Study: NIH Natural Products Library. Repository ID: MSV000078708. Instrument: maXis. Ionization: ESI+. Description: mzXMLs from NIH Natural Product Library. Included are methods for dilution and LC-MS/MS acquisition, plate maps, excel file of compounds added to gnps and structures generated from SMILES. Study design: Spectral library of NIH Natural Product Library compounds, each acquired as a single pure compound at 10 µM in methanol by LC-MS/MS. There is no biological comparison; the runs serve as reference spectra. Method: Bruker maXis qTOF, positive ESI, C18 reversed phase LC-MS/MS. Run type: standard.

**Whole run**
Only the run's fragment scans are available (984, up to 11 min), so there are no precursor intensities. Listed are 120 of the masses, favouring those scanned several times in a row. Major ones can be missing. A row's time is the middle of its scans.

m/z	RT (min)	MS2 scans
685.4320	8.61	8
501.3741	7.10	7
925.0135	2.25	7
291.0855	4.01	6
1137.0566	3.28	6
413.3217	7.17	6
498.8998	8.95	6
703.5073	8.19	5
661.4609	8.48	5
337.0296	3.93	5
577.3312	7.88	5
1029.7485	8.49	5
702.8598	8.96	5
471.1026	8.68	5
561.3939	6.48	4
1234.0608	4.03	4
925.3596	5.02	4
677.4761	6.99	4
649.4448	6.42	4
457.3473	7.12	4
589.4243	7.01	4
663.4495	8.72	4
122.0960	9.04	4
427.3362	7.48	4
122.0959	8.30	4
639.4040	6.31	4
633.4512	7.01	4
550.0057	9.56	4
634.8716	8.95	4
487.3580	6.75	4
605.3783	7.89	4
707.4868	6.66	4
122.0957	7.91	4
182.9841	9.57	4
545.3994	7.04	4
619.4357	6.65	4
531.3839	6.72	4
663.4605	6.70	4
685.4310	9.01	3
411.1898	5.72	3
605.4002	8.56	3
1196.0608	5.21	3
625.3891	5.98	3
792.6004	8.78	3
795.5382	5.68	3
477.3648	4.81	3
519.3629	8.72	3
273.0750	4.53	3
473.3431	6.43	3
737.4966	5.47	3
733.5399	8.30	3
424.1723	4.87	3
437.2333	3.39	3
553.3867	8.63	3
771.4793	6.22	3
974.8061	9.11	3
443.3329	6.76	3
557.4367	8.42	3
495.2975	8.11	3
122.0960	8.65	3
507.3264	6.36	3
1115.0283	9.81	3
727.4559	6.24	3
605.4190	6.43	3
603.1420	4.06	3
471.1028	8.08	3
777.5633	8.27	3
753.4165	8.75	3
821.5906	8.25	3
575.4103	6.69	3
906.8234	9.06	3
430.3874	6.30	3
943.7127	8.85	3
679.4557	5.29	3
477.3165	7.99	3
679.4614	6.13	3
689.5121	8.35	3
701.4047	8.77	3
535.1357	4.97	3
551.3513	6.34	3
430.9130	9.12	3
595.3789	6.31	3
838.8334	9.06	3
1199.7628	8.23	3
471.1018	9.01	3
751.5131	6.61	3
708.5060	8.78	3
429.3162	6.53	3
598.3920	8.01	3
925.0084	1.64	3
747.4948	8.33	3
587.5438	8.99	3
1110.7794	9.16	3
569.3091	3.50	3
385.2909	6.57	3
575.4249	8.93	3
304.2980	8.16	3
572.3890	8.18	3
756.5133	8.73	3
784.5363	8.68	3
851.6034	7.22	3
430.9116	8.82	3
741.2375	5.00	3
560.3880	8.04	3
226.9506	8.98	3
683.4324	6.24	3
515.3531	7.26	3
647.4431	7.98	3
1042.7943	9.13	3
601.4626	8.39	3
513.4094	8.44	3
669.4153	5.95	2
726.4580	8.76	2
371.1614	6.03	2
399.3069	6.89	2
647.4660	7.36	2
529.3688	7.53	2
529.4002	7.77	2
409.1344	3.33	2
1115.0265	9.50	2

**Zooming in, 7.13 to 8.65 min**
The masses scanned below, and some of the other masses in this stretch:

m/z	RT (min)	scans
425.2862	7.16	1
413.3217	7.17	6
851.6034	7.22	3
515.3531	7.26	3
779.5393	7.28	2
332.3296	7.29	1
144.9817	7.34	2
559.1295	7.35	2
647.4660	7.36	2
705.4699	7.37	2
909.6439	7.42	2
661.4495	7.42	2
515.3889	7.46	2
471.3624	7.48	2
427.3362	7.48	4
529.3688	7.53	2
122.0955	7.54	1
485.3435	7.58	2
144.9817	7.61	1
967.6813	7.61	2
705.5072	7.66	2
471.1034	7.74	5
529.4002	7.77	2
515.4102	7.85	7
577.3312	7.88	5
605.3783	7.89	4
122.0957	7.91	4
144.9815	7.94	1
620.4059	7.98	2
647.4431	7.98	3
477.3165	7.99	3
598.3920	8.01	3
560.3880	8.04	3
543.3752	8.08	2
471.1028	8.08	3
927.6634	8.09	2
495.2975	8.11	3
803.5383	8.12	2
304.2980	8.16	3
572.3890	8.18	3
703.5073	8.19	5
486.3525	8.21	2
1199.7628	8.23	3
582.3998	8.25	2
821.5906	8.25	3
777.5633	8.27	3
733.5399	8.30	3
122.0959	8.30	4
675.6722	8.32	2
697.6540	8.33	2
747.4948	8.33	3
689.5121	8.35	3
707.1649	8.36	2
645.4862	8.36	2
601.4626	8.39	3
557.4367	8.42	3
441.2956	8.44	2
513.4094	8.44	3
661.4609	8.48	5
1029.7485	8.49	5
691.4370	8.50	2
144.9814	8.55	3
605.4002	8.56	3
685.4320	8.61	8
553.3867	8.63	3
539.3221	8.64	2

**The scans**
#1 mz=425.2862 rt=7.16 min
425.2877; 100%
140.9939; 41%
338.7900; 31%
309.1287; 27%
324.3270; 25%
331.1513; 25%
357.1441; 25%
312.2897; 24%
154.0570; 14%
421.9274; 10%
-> [M+Na]+ of C22H42O6; a weak lead is Span 40, CCCCCCCCCCCCCCCC(=O)OCC(O)C1OCC(O)C1O or something close to it.

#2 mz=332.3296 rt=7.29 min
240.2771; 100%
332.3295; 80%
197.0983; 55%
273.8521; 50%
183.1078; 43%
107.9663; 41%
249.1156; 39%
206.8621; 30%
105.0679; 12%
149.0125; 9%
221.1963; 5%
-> Tentative composition C23H42N+. This scan alone may not settle the call. Much of the strong signal is not assigned to this ion.

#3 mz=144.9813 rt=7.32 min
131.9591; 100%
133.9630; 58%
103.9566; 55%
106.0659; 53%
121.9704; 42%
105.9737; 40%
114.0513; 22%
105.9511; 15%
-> Reads as inorganic or metal-containing ion. Estimated probability 0.80.

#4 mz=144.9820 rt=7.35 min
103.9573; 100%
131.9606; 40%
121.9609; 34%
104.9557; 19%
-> Tentative composition C2H7ClO3P+. This scan alone may not settle the call. Much of the strong signal is not assigned to this ion.

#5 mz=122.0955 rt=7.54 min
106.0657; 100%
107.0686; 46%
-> [M+H]+ of C8H11N; best candidate, uncertain: N,N-Dimethylaniline, CN(C)c1ccccc1. Estimated probability 0.58.
Possible structures for C8H11N [M+H]+ (probability): N,N-Dimethylaniline, CN(C)c1ccccc1: 58% | 2,4,6-Trimethylpyridine, Cc1cc(C)nc(C)c1: 5% | not listed: 37%

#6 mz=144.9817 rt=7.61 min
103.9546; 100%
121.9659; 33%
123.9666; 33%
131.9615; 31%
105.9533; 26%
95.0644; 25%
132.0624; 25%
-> Reads as inorganic or metal-containing ion. Estimated probability 0.80.

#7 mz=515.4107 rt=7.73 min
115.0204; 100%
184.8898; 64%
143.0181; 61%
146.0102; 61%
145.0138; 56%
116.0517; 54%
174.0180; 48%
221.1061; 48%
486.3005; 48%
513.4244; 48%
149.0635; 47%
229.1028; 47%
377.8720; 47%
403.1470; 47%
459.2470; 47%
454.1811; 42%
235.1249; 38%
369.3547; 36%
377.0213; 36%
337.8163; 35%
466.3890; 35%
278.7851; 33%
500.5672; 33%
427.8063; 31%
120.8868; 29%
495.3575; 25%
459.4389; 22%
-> Mass differences fit C6H10O4 to 369.3547. Tentative composition C30H59O4S+. Much of the strong signal is not assigned to this ion.

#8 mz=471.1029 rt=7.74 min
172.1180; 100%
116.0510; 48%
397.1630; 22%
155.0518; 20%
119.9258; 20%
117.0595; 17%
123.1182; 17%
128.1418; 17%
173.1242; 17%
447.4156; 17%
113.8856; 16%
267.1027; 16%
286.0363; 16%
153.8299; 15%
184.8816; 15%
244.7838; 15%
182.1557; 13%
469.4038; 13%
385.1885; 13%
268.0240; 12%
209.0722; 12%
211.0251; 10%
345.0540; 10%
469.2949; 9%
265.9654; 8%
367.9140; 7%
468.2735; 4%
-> Mass differences fit C8H13NO5 to 268.0240. By mass alone: 128.1418 C8H18N+, 123.1182 C9H15+.

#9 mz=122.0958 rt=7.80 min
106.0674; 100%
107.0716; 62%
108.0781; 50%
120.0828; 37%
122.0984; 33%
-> Ion formula C8H12N+; adduct and structure open. This scan alone may not settle the call. Much of the strong signal is not assigned to this ion.

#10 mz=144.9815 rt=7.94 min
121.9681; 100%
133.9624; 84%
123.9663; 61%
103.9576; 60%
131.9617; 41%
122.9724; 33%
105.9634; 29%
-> Reads as inorganic or metal-containing ion. Estimated probability 0.80.

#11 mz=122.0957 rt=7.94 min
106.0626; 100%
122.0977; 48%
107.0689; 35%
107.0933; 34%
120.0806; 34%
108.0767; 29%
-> Ion formula C8H12N+; adduct and structure open. This scan alone may not settle the call. Much of the strong signal is not assigned to this ion.

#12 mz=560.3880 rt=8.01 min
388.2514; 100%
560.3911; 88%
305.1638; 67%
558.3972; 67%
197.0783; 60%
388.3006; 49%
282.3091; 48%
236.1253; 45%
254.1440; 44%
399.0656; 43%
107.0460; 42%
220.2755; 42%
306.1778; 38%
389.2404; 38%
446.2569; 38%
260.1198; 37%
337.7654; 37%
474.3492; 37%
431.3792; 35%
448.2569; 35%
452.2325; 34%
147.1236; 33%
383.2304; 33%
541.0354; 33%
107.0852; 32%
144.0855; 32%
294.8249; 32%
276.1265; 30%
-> Likely formula C31H55NO6 ([M+Na]+, ion C31H55NNaO6+). This scan alone may not settle the call. Estimated probability 0.76.

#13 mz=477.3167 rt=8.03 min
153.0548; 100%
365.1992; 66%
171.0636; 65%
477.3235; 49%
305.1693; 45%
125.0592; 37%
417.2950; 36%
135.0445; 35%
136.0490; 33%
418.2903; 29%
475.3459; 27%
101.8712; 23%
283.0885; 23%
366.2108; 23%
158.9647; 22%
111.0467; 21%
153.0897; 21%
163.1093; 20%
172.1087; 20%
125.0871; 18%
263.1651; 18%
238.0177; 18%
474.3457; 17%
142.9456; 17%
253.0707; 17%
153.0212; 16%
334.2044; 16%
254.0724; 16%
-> Mass differences fit C2H4O2 to 417.2950. Tentative composition C26H46NaO6+. This scan alone may not settle the call.

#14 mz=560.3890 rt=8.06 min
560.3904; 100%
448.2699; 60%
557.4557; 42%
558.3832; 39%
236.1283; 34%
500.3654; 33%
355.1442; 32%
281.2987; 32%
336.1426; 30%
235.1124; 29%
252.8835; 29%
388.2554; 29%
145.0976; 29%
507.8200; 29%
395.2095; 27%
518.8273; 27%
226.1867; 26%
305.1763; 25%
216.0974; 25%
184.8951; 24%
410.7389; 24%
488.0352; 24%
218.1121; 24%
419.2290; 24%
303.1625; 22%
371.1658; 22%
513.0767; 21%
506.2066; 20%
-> Tentative composition C31H55NNaO6+. This scan alone may not settle the call.

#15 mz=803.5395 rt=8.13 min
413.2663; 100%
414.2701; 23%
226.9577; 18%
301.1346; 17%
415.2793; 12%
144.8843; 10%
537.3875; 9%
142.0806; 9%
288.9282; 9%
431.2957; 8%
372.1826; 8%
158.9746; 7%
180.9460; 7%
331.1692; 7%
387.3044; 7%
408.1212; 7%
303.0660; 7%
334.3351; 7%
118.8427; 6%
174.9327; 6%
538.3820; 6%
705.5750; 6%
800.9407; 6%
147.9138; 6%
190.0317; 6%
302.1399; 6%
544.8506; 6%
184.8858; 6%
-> Tentative composition C48H76NaO8+. Estimated probability 0.59.

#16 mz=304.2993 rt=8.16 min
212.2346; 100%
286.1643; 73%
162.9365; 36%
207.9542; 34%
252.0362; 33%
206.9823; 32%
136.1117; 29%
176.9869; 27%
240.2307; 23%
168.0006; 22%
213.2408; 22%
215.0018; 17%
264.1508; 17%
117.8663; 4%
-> Tentative composition C21H38N+. Much of the strong signal is not assigned to this ion.

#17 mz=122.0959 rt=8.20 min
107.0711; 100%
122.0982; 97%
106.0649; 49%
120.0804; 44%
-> [M+H]+ of C8H11N; best candidate, uncertain: N,N-Dimethylaniline, CN(C)c1ccccc1.

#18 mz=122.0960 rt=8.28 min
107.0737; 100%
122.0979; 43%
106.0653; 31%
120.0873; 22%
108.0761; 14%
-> [M+H]+ of C8H11N; best candidate, uncertain: N,N-Dimethylaniline, CN(C)c1ccccc1. Estimated probability 0.57.
Possible structures for C8H11N [M+H]+ (probability): N,N-Dimethylaniline, CN(C)c1ccccc1: 57% | 2,4,6-Trimethylpyridine, Cc1cc(C)nc(C)c1: 5% | not listed: 38%

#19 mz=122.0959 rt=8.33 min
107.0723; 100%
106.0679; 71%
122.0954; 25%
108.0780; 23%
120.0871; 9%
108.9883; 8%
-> Likely formula C8H11N ([M+H]+, ion C8H12N+). This scan alone may not settle the call. Estimated probability 0.91.
Possible structures for C8H11N [M+H]+ (probability): N,N-Dimethylaniline, CN(C)c1ccccc1: 32% | 2,4,6-Trimethylpyridine, Cc1cc(C)nc(C)c1: 10% | not listed: 58%

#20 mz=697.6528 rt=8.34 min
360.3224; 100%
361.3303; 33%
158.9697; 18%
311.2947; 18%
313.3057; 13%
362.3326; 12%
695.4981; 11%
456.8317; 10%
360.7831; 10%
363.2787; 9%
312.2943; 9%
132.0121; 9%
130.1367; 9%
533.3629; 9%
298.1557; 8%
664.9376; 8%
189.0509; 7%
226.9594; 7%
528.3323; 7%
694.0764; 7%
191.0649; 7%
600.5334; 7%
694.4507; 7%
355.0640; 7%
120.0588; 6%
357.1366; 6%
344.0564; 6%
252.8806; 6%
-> Ion formula C44H86N2NaO2+; adduct and structure open. This ion alone may not settle the call. Estimated probability 0.92.

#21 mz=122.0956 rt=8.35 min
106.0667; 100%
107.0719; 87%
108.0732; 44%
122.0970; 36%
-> [M+H]+ of C8H11N; best candidate, uncertain: N,N-Dimethylaniline, CN(C)c1ccccc1. Estimated probability 0.59.
Possible structures for C8H11N [M+H]+ (probability): N,N-Dimethylaniline, CN(C)c1ccccc1: 59% | 2,4,6-Trimethylpyridine, Cc1cc(C)nc(C)c1: 5% | not listed: 36%

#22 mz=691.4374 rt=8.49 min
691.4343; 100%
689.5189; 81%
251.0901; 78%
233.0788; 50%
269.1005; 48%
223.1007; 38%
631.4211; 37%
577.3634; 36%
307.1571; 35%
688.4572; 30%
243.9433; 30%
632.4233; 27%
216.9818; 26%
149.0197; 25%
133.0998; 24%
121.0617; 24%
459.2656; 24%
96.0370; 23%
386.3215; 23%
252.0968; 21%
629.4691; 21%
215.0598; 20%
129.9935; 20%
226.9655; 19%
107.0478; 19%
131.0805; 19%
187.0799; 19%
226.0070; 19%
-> Mass differences fit C2H4O2 to 631.4211. By mass alone: 131.0805 C5H11N2O2+.

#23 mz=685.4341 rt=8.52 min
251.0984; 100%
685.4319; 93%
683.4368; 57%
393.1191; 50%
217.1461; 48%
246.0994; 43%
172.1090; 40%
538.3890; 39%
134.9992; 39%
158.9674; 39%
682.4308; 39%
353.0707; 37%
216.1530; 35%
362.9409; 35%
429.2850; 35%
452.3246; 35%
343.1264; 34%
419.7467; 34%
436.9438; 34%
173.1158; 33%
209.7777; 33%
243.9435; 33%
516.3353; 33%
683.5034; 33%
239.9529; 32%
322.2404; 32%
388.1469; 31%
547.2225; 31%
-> Tentative composition C42H63NaO4P+. This ion alone may not settle the call.

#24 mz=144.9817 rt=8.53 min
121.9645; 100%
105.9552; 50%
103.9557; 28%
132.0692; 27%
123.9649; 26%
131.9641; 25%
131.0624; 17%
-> Reads as inorganic or metal-containing ion. Estimated probability 0.80.

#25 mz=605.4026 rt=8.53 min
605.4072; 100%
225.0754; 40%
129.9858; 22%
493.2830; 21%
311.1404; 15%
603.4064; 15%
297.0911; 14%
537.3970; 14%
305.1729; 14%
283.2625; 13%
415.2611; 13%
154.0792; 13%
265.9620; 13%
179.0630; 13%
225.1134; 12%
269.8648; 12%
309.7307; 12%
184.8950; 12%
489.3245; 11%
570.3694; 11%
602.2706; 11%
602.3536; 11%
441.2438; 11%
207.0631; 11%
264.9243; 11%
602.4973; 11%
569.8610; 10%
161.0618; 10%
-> Tentative composition C33H58NaO8+. This scan alone may not settle the call.

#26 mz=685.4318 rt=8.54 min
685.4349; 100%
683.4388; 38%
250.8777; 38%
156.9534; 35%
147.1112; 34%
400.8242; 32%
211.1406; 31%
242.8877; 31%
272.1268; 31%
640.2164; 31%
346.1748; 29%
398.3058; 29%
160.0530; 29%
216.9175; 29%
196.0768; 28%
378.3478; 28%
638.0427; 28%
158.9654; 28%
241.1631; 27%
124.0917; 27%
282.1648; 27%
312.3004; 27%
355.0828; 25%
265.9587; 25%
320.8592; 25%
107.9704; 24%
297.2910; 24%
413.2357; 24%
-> Tentative composition C42H63NaO4P+. This ion alone may not settle the call. Much of the strong signal is not assigned to this ion.

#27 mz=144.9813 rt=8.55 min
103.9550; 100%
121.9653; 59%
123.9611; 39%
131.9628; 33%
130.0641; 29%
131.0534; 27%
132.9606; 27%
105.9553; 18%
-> Reads as inorganic or metal-containing ion. Estimated probability 0.80.

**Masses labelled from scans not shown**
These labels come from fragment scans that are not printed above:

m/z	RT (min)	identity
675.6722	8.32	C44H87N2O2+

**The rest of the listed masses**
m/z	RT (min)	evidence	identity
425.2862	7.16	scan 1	tentatively Span 40 or an isomer, C22H42O6 [M+Na]+, usually a lab contaminant
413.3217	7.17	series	likely an ethoxylated polymer, one of a series with steps of C2H4O
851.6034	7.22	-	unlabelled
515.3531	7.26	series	likely an ethoxylated polymer, one of a series with steps of C2H4O
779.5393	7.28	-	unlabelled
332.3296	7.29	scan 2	tentatively C23H42N+ (the spectrum may be mixed)
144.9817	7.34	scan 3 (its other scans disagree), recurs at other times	probably an inorganic or metal-containing ion (perhaps background, or a peak's tail)
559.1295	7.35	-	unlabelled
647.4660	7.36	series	likely an ethoxylated polymer, one of a series with steps of C2H4O
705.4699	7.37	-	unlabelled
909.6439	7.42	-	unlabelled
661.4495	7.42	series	likely an ethoxylated polymer, one of a series with steps of C2H4O
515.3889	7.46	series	likely an ethoxylated polymer, one of a series with steps of C2H4O
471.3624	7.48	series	likely an ethoxylated polymer, one of a series with steps of C2H4O
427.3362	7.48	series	likely an ethoxylated polymer, one of a series with steps of C2H4O
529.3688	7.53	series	likely an ethoxylated polymer, one of a series with steps of C2H4O
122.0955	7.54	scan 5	tentatively N,N-Dimethylaniline, C8H11N [M+H]+, usually a lab contaminant
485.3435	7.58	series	likely an ethoxylated polymer, one of a series with steps of C2H4O
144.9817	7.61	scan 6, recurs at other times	probably an inorganic or metal-containing ion (perhaps background, or a peak's tail)
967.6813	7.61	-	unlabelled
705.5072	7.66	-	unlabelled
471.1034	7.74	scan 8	unlabelled
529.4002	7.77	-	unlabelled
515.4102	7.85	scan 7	tentatively C30H59O4S+ (the spectrum may be mixed)
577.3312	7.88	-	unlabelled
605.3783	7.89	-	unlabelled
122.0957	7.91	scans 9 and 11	probably C8H12N+ (the spectrum may be mixed)
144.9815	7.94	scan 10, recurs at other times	probably an inorganic or metal-containing ion (perhaps background, or a peak's tail)
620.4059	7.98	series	likely an ethoxylated polymer, one of a series with steps of C2H4O
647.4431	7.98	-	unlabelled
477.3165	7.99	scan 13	tentatively C26H46NaO6+
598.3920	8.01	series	likely an ethoxylated polymer, one of a series with steps of C2H4O
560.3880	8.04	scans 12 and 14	probably C31H55NO6 [M+Na]+
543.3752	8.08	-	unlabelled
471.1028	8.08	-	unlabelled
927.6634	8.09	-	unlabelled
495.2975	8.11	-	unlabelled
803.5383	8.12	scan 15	tentatively C48H76NaO8+
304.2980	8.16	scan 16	tentatively C21H38N+ (the spectrum may be mixed)
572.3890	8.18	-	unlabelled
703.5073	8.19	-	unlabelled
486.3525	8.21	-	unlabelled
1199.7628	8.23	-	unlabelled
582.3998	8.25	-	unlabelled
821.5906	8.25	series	likely an ethoxylated polymer, one of a series with steps of C2H4O
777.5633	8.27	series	likely an ethoxylated polymer, one of a series with steps of C2H4O
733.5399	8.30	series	likely an ethoxylated polymer, one of a series with steps of C2H4O
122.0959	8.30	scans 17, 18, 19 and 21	tentatively N,N-Dimethylaniline, C8H11N [M+H]+, usually a lab contaminant
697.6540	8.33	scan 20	probably C44H86N2NaO2+
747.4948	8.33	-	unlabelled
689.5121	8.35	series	likely an ethoxylated polymer, one of a series with steps of C2H4O
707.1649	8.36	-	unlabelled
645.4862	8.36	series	likely an ethoxylated polymer, one of a series with steps of C2H4O
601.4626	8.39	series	likely an ethoxylated polymer, one of a series with steps of C2H4O
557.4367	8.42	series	likely an ethoxylated polymer, one of a series with steps of C2H4O
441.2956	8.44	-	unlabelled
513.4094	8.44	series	likely an ethoxylated polymer, one of a series with steps of C2H4O
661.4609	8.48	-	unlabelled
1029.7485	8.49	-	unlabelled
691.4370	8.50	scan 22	unlabelled
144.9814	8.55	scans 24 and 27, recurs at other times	probably an inorganic or metal-containing ion (perhaps background, or a peak's tail)
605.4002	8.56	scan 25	tentatively C33H58NaO8+
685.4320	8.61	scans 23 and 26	tentatively C42H63NaO4P+
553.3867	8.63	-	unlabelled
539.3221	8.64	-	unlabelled